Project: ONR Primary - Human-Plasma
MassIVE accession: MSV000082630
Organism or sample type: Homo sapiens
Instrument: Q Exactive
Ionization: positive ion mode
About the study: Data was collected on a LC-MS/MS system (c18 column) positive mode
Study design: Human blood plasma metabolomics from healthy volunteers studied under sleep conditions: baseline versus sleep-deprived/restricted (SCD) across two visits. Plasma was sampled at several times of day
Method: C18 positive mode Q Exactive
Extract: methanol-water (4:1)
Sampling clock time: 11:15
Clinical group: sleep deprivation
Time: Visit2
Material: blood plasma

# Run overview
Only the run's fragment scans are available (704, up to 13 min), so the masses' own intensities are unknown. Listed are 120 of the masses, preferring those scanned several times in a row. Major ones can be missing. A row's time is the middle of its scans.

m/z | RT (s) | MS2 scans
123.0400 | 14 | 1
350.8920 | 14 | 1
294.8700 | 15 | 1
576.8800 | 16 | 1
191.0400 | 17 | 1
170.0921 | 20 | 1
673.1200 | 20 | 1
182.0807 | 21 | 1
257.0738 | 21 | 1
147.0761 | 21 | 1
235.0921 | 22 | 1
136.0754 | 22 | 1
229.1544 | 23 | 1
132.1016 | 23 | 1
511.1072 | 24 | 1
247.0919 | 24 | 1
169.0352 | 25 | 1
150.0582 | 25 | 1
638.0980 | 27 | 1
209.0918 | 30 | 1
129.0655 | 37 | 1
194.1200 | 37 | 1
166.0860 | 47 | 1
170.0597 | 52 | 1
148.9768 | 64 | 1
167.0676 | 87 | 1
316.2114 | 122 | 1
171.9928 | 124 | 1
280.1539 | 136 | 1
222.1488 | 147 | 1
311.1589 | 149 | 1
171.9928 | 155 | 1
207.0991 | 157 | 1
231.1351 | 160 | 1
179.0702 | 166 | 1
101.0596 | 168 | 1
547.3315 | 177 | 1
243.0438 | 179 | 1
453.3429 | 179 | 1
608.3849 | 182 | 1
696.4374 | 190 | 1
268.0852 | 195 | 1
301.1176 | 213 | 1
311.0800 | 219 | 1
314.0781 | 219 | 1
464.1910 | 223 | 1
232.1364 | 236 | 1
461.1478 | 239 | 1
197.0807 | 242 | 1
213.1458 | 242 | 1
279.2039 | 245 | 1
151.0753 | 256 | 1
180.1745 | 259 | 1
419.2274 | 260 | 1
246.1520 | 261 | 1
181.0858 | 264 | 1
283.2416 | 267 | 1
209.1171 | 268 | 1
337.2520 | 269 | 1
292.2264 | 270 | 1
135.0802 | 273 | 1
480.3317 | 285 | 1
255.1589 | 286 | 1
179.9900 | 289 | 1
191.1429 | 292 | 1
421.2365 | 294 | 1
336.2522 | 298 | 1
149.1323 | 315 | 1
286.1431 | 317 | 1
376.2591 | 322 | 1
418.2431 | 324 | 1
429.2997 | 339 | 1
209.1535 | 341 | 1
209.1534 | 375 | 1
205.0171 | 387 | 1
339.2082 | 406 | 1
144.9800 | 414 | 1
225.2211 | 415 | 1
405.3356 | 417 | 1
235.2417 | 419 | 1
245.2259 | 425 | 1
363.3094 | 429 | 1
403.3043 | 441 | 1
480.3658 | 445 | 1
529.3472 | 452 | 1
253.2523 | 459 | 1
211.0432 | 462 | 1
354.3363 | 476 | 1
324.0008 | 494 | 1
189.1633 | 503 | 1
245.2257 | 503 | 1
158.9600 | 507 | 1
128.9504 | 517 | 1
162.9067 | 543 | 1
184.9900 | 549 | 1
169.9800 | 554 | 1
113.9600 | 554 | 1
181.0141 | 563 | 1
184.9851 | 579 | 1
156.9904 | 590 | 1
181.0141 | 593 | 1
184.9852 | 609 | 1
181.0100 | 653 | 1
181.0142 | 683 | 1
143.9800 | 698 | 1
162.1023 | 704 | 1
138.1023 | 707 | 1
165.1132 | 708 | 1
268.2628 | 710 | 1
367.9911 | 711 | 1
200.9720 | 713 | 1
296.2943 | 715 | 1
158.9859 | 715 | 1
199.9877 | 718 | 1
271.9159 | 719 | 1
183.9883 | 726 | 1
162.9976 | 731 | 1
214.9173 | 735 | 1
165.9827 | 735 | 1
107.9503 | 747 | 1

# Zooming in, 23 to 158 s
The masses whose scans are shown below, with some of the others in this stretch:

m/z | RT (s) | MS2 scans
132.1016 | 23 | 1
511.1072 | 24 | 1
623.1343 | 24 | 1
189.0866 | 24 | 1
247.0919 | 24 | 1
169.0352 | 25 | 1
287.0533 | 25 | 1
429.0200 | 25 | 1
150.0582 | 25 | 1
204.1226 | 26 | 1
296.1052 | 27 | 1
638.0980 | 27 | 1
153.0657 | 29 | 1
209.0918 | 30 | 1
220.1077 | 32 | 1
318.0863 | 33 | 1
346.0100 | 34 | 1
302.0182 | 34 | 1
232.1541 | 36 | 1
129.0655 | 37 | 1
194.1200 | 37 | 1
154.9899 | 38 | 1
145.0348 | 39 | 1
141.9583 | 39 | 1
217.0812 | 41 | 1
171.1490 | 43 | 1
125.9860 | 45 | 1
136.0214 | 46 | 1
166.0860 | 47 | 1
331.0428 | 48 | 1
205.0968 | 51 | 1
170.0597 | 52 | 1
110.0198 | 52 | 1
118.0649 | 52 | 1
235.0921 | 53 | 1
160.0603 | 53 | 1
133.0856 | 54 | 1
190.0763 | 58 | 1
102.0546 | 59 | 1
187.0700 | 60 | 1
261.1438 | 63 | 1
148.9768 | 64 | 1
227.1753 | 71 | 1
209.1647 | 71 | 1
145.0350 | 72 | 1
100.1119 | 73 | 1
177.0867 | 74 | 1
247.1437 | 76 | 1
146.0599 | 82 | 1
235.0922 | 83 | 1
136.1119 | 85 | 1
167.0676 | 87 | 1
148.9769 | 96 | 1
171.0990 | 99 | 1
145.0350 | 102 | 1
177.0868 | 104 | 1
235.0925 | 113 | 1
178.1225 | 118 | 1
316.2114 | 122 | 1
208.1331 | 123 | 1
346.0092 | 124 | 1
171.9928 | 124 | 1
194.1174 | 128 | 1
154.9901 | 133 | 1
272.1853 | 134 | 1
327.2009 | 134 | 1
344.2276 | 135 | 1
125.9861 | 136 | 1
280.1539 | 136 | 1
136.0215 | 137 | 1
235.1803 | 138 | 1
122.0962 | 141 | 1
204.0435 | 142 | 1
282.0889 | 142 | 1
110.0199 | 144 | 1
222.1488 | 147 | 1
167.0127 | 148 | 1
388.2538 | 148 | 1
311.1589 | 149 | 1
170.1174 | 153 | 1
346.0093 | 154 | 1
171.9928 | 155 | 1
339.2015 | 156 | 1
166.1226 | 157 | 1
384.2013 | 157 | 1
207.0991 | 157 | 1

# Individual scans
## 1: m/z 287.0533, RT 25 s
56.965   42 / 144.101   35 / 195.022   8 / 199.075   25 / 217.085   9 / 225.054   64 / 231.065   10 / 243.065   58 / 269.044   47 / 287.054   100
Mass differences fit H2O to 269.044. Formula: undetermined. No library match.

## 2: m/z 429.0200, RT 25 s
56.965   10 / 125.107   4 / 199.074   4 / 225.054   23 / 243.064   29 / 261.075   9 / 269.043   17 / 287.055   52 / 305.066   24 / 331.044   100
Mass differences fit H3PO4 to 331.044. Tentative formulas, best first: C10H15N4O11P2+ 0.83. Top candidate: [M+H]+ of C10H14N4O11P2. Under C10H15N4O11P2+: fragment formulas: 331.044 C10H12N4O7P+, 287.055 C9H12N4O5P+, 261.075 C8H14N4O4P+, 243.064 C8H12N4O3P+. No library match.

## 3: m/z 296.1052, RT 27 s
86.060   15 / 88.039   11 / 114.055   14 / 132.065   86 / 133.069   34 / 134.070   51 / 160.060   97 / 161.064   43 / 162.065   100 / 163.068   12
Fragments with one fitting formula: 132.065 C5H10NO3+, 114.055 C5H8NO2+, 88.039 C3H6NO2+, 86.060 C4H8NO+. Formula: undetermined. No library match.

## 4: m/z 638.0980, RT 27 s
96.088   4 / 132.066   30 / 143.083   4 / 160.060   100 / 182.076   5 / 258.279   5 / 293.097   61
Tentative formulas, best first: C26H24NO18+ 0.65. Top candidate: [M+NH4]+ of C26H20O18. Under C26H24NO18+: peaks explained: 293.097 C22H13O+, 160.060 C6H10NO4+. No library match.

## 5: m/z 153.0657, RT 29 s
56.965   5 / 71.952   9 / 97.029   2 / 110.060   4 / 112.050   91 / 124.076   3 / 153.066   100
Best ion formula, uncertain: C7H9N2O2+.

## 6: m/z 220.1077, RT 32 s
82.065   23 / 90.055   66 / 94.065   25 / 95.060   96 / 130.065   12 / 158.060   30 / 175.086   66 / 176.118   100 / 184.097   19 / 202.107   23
Likely formula C11H13N3O2 ([M+H]+, ion C11H14N3O2+). Confidence 0.74.
Peaks: 82.065: C5H8N+ (C6H6N2O2 lost); 90.055: C3H8NO2+ (C8H6N2 lost); 94.065: C6H8N+ (C5H6N2O2 lost); 95.060: C5H7N2+ (C6H7NO2 lost); 130.065: C9H8N+ (C2H6N2O2 lost); 158.060: C10H8NO+ (CH6N2O lost); 175.086: C10H11N2O+ (CH3NO lost); 176.118: C10H14N3+ (CO2 lost)

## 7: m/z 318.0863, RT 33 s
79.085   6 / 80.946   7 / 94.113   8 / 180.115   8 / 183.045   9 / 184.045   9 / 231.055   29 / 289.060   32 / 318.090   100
Tentative formulas, best first: C9H22NO7P2+ 0.49. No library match.

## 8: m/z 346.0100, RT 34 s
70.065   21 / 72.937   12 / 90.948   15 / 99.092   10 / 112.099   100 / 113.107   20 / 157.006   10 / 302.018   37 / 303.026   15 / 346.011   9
Probably not a sample metabolite as such: iron adduct ion, FeC10H14N2O8+. Confidence 0.61.

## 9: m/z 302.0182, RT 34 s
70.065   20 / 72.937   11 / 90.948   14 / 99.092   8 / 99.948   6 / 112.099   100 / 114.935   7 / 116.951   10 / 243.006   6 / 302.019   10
Fragments with one fitting formula: 99.092 C5H11N2+, 70.065 C4H8N+. Often a marker: 70.065 (proline immonium); isomers are possible. Formula: undetermined. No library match.

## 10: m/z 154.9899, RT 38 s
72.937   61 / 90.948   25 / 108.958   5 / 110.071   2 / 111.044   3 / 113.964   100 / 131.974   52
Reads as inorganic or metal-containing ion. Confidence 0.80.

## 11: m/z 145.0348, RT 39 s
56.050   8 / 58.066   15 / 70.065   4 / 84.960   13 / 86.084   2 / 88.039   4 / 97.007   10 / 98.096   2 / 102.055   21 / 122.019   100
Formula: undetermined. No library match.

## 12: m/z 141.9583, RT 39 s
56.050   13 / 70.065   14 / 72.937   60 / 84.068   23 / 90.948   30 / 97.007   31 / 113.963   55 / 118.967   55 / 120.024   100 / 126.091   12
Reads as inorganic or metal-containing ion. Confidence 0.80.

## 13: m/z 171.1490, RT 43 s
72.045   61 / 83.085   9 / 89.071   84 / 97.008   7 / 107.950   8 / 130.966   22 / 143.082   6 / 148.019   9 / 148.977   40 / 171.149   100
Tentatively 3-Cyclohexyl-1,1-dimethylurea, CN(C)C(=O)NC1CCCCC1 (C9H18N2O, [M+H]+). Confidence 0.58.
Peaks: 72.045: C3H6NO+ (C6H13N lost); 83.085: C6H11+ (C3H8N2O lost); 89.071: C3H9N2O+ (C6H10 lost); 171.149: precursor
Structure candidates for C9H18N2O [M+H]+, most likely first: 3-Cyclohexyl-1,1-dimethylurea, CN(C)C(=O)NC1CCCCC1 58%; other 42%

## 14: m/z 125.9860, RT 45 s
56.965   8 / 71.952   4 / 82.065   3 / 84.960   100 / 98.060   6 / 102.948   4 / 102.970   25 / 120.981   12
Probably not a sample metabolite as such: calcium adduct ion, CaC3H4NO2+. Confidence 0.65.

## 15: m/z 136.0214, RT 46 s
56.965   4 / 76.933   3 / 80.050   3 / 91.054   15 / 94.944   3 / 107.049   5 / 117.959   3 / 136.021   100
Reads as inorganic or metal-containing ion. This scan alone may not settle the call. Confidence 0.78.

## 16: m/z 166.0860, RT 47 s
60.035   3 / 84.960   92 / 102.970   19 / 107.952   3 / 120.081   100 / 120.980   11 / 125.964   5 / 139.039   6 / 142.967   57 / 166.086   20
[M+H]+ of C9H11NO2, probably Phenylalanine, NC(Cc1ccccc1)C(=O)O. Much of the strong signal is not assigned to this ion.

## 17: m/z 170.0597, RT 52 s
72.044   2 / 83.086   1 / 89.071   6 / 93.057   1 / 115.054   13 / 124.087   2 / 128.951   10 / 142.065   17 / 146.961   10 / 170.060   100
Tentatively Indoleacrylic acid, O=C(O)C=Cc1c[nH]c2ccccc12 (C11H9NO2, [M+H-H2O]+). Confidence 0.61.
Peaks: 115.054: C9H7+ (C2HNO lost); 142.065: C10H8N+ (CO lost); 170.060: precursor
Structure candidates for C11H9NO2 [M+H-H2O]+, most likely first: Indoleacrylic acid, O=C(O)C=Cc1c[nH]c2ccccc12 61%; 3-amino-2-naphthoic acid, Nc1cc2ccccc2cc1C(=O)O 8%; other 31%

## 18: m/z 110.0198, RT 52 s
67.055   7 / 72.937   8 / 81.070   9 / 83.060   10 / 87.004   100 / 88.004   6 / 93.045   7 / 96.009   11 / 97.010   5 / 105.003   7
Reads as inorganic or metal-containing ion. This scan alone may not settle the call. Confidence 0.90.

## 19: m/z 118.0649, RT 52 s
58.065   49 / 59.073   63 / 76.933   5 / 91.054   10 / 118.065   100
Ion formula C8H8N+; adduct and structure open.

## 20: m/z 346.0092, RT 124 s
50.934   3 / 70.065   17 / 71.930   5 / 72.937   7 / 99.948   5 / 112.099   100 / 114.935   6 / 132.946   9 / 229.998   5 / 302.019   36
Mass differences fit CO2 to 302.019. Fragments with one fitting formula: 70.065 C4H8N+. Often a marker: 70.065 (proline immonium); isomers are possible. Formula: undetermined. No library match.

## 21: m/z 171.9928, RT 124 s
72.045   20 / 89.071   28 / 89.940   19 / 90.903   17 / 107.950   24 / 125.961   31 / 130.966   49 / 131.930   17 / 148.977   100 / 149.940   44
Reads as inorganic or metal-containing ion. Confidence 0.80.

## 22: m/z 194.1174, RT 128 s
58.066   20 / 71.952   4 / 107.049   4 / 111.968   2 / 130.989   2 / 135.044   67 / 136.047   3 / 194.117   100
Tentatively (4-carboxyphenyl)methyl-trimethylazanium, C[N+](C)(C)Cc1ccc(C(=O)O)cc1 or a related isomer (C11H16NO2, [M]+). Confidence 0.52.
Peaks: 58.066: C3H8N+ (C8H8O2 lost); 107.049: C7H7O+ (C4H9NO lost); 135.044: C8H7O2+ (C3H9N lost); 194.117: precursor
Structure candidates for C11H16NO2 [M]+, most likely first: (4-carboxyphenyl)methyl-trimethylazanium, C[N+](C)(C)Cc1ccc(C(=O)O)cc1 40%; (3-carboxyphenyl)methyl-trimethylazanium, C[N+](C)(C)Cc1cccc(C(=O)O)c1 6%; other 54%

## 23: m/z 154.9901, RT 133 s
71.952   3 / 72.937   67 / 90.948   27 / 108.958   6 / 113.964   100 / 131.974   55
Reads as inorganic or metal-containing ion. Confidence 0.80.

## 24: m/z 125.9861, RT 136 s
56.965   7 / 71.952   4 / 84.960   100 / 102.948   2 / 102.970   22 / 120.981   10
Probably not a sample metabolite as such: calcium adduct ion, CaC3H4NO2+. Confidence 0.65.

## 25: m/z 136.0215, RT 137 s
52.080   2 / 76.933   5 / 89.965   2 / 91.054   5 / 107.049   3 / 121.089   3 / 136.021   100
Reads as inorganic or metal-containing ion. This scan alone may not settle the call. Confidence 0.78.

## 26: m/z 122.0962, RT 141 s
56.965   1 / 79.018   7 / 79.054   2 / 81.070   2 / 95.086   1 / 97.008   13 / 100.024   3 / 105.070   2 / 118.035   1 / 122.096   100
Ion formula C8H12N+; adduct and structure open.

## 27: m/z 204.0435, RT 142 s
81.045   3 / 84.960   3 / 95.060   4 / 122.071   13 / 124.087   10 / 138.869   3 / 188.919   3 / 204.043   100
Likely formula C6H9N3O3S ([M+H]+, ion C6H10N3O3S+). Confidence 0.90.
Peaks: 81.045: C4H5N2+ (C2H5NO3S lost); 95.060: C5H7N2+ (CH3NO3S lost); 122.071: C6H8N3+ (H2O3S lost); 124.087: C6H10N3+ (SO3 lost); 204.043: precursor

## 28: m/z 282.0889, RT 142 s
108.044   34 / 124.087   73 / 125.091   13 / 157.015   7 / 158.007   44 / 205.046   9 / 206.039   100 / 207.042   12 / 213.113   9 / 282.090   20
Fragments with one fitting formula: 124.087 C6H10N3+, 108.044 C6H6NO+. Formula: undetermined. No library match.

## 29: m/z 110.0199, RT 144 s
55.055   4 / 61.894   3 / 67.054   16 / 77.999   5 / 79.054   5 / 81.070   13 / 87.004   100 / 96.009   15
Formula: undetermined. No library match.

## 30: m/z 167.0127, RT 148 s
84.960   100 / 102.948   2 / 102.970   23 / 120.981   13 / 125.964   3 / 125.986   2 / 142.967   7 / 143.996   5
Reads as inorganic or metal-containing ion. Confidence 0.80.

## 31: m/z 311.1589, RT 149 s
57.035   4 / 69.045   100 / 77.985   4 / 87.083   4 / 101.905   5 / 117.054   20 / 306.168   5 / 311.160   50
Fragments with one fitting formula: 117.054 C5H9O3+, 69.045 C3H5N2+. Formula: undetermined. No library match.

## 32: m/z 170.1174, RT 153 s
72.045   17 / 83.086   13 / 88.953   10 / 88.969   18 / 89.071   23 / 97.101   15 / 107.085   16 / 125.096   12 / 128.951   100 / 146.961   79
Ion formula C9H16NO2+; adduct and structure open. Much of the strong signal is not assigned to this ion.

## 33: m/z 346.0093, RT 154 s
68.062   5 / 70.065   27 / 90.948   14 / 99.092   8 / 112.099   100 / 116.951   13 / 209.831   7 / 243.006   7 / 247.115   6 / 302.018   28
Fragments with one fitting formula: 99.092 C5H11N2+, 70.065 C4H8N+. Often a marker: 70.065 (proline immonium); isomers are possible. Formula: undetermined. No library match.

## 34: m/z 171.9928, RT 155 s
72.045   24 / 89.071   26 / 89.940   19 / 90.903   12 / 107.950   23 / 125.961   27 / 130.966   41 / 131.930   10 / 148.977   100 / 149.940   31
Reads as inorganic or metal-containing ion. Confidence 0.80.

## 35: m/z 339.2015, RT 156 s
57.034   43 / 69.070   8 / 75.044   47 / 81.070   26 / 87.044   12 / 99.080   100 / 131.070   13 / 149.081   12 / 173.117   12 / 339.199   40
Tentative formulas, best first: C15H31O8+ 0.66. Top candidate: [M+H]+ of C15H30O8. Under C15H31O8+: fragments: 173.117 C9H17O3+, 149.081 C6H13O4+, 131.070 C6H11O3+, 99.080 C6H11O+, 87.044 C4H7O2+, 81.070 C6H9+, 75.044 C3H7O2+, 69.070 C5H9+, 57.034 C3H5O+. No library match.

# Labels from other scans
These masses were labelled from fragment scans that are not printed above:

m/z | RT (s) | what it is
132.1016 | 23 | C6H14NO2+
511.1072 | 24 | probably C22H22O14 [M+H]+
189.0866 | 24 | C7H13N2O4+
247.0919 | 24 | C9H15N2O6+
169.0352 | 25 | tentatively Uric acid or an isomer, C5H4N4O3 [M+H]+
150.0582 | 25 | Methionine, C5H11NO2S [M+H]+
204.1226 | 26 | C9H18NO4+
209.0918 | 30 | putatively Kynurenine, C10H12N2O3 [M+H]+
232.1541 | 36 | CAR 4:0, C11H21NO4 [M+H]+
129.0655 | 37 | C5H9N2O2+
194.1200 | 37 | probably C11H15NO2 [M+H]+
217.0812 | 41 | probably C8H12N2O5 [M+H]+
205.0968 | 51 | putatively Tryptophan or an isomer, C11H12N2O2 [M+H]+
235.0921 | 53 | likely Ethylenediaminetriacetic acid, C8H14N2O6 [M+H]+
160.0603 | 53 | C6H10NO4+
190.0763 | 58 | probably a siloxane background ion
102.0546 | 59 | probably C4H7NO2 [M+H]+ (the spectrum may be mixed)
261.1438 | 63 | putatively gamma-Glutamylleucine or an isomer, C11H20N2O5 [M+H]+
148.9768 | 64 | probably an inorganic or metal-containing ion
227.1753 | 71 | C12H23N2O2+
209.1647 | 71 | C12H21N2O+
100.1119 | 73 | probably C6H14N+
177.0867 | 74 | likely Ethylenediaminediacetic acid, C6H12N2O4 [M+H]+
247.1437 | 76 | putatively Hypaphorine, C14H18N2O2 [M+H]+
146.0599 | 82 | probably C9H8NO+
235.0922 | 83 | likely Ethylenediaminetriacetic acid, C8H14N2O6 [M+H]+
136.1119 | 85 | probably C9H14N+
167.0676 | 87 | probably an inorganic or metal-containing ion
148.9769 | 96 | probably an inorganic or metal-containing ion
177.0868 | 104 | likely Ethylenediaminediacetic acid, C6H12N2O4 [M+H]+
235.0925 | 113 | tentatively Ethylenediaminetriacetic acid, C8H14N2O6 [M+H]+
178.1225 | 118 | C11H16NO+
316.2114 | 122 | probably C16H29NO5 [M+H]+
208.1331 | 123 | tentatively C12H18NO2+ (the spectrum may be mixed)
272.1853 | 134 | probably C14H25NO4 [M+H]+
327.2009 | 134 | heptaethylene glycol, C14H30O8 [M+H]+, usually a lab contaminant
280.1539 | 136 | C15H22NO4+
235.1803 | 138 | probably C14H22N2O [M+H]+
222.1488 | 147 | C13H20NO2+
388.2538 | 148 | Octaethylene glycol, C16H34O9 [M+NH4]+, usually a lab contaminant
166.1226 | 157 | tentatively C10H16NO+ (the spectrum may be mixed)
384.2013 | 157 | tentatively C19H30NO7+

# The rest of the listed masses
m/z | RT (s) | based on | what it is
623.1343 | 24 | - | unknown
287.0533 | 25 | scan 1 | unknown
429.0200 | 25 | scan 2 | unknown
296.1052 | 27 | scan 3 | unknown
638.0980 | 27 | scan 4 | unknown
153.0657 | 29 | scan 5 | tentatively C7H9N2O2+
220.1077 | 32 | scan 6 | probably C11H13N3O2 [M+H]+
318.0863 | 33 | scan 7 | unknown
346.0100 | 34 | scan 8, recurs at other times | probably an iron adduct ion (perhaps background, or a peak's tail)
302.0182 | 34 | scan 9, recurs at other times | unknown (perhaps background, or a peak's tail)
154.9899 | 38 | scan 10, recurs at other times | probably an inorganic or metal-containing ion (perhaps background, or a peak's tail)
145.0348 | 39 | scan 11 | unknown
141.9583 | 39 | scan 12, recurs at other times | probably an inorganic or metal-containing ion (perhaps background, or a peak's tail)
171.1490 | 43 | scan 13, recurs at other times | tentatively 3-Cyclohexyl-1,1-dimethylurea, C9H18N2O [M+H]+ (perhaps background, or a peak's tail)
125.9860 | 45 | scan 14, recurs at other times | probably a calcium adduct ion (perhaps background, or a peak's tail)
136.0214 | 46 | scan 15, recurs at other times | probably an inorganic or metal-containing ion (perhaps background, or a peak's tail)
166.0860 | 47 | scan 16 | likely Phenylalanine, C9H11NO2 [M+H]+ (the spectrum may be mixed)
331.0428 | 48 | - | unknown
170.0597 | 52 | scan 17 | tentatively Indoleacrylic acid, C11H9NO2 [M+H-H2O]+
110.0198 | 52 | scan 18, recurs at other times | probably an inorganic or metal-containing ion (perhaps background, or a peak's tail)
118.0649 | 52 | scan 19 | probably C8H8N+
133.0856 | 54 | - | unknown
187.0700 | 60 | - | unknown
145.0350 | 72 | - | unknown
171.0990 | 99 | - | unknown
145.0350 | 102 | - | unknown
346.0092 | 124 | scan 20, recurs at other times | unknown (perhaps background, or a peak's tail)
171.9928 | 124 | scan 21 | probably an inorganic or metal-containing ion
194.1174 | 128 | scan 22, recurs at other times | tentatively (4-carboxyphenyl)methyl-trimethylazanium or an isomer, C11H16NO2 [M]+, usually a lab contaminant (perhaps background, or a peak's tail)
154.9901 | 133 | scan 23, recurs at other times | probably an inorganic or metal-containing ion (perhaps background, or a peak's tail)
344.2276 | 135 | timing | probably [M+NH4]+ of the molecule that gives 327.2009 (heptaethylene glycol), usually a lab contaminant
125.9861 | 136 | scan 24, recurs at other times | probably a calcium adduct ion (perhaps background, or a peak's tail)
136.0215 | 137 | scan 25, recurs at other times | probably an inorganic or metal-containing ion (perhaps background, or a peak's tail)
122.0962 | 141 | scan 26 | probably C8H12N+
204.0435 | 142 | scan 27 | probably C6H9N3O3S [M+H]+
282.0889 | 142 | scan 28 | unknown
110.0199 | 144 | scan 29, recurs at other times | unknown (perhaps background, or a peak's tail)
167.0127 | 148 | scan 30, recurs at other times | probably an inorganic or metal-containing ion (perhaps background, or a peak's tail)
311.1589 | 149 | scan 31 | unknown
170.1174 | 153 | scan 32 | probably C9H16NO2+ (the spectrum may be mixed)
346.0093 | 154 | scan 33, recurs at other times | unknown (perhaps background, or a peak's tail)
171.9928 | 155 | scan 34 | probably an inorganic or metal-containing ion
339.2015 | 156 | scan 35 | unknown
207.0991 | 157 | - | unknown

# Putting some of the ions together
- At 134 s, 2 masses probably come from one molecule, heptaethylene glycol (C14H30O8), usually a lab contaminant: 327.2009 [M+H]+ and 344.2276 [M+NH4]+.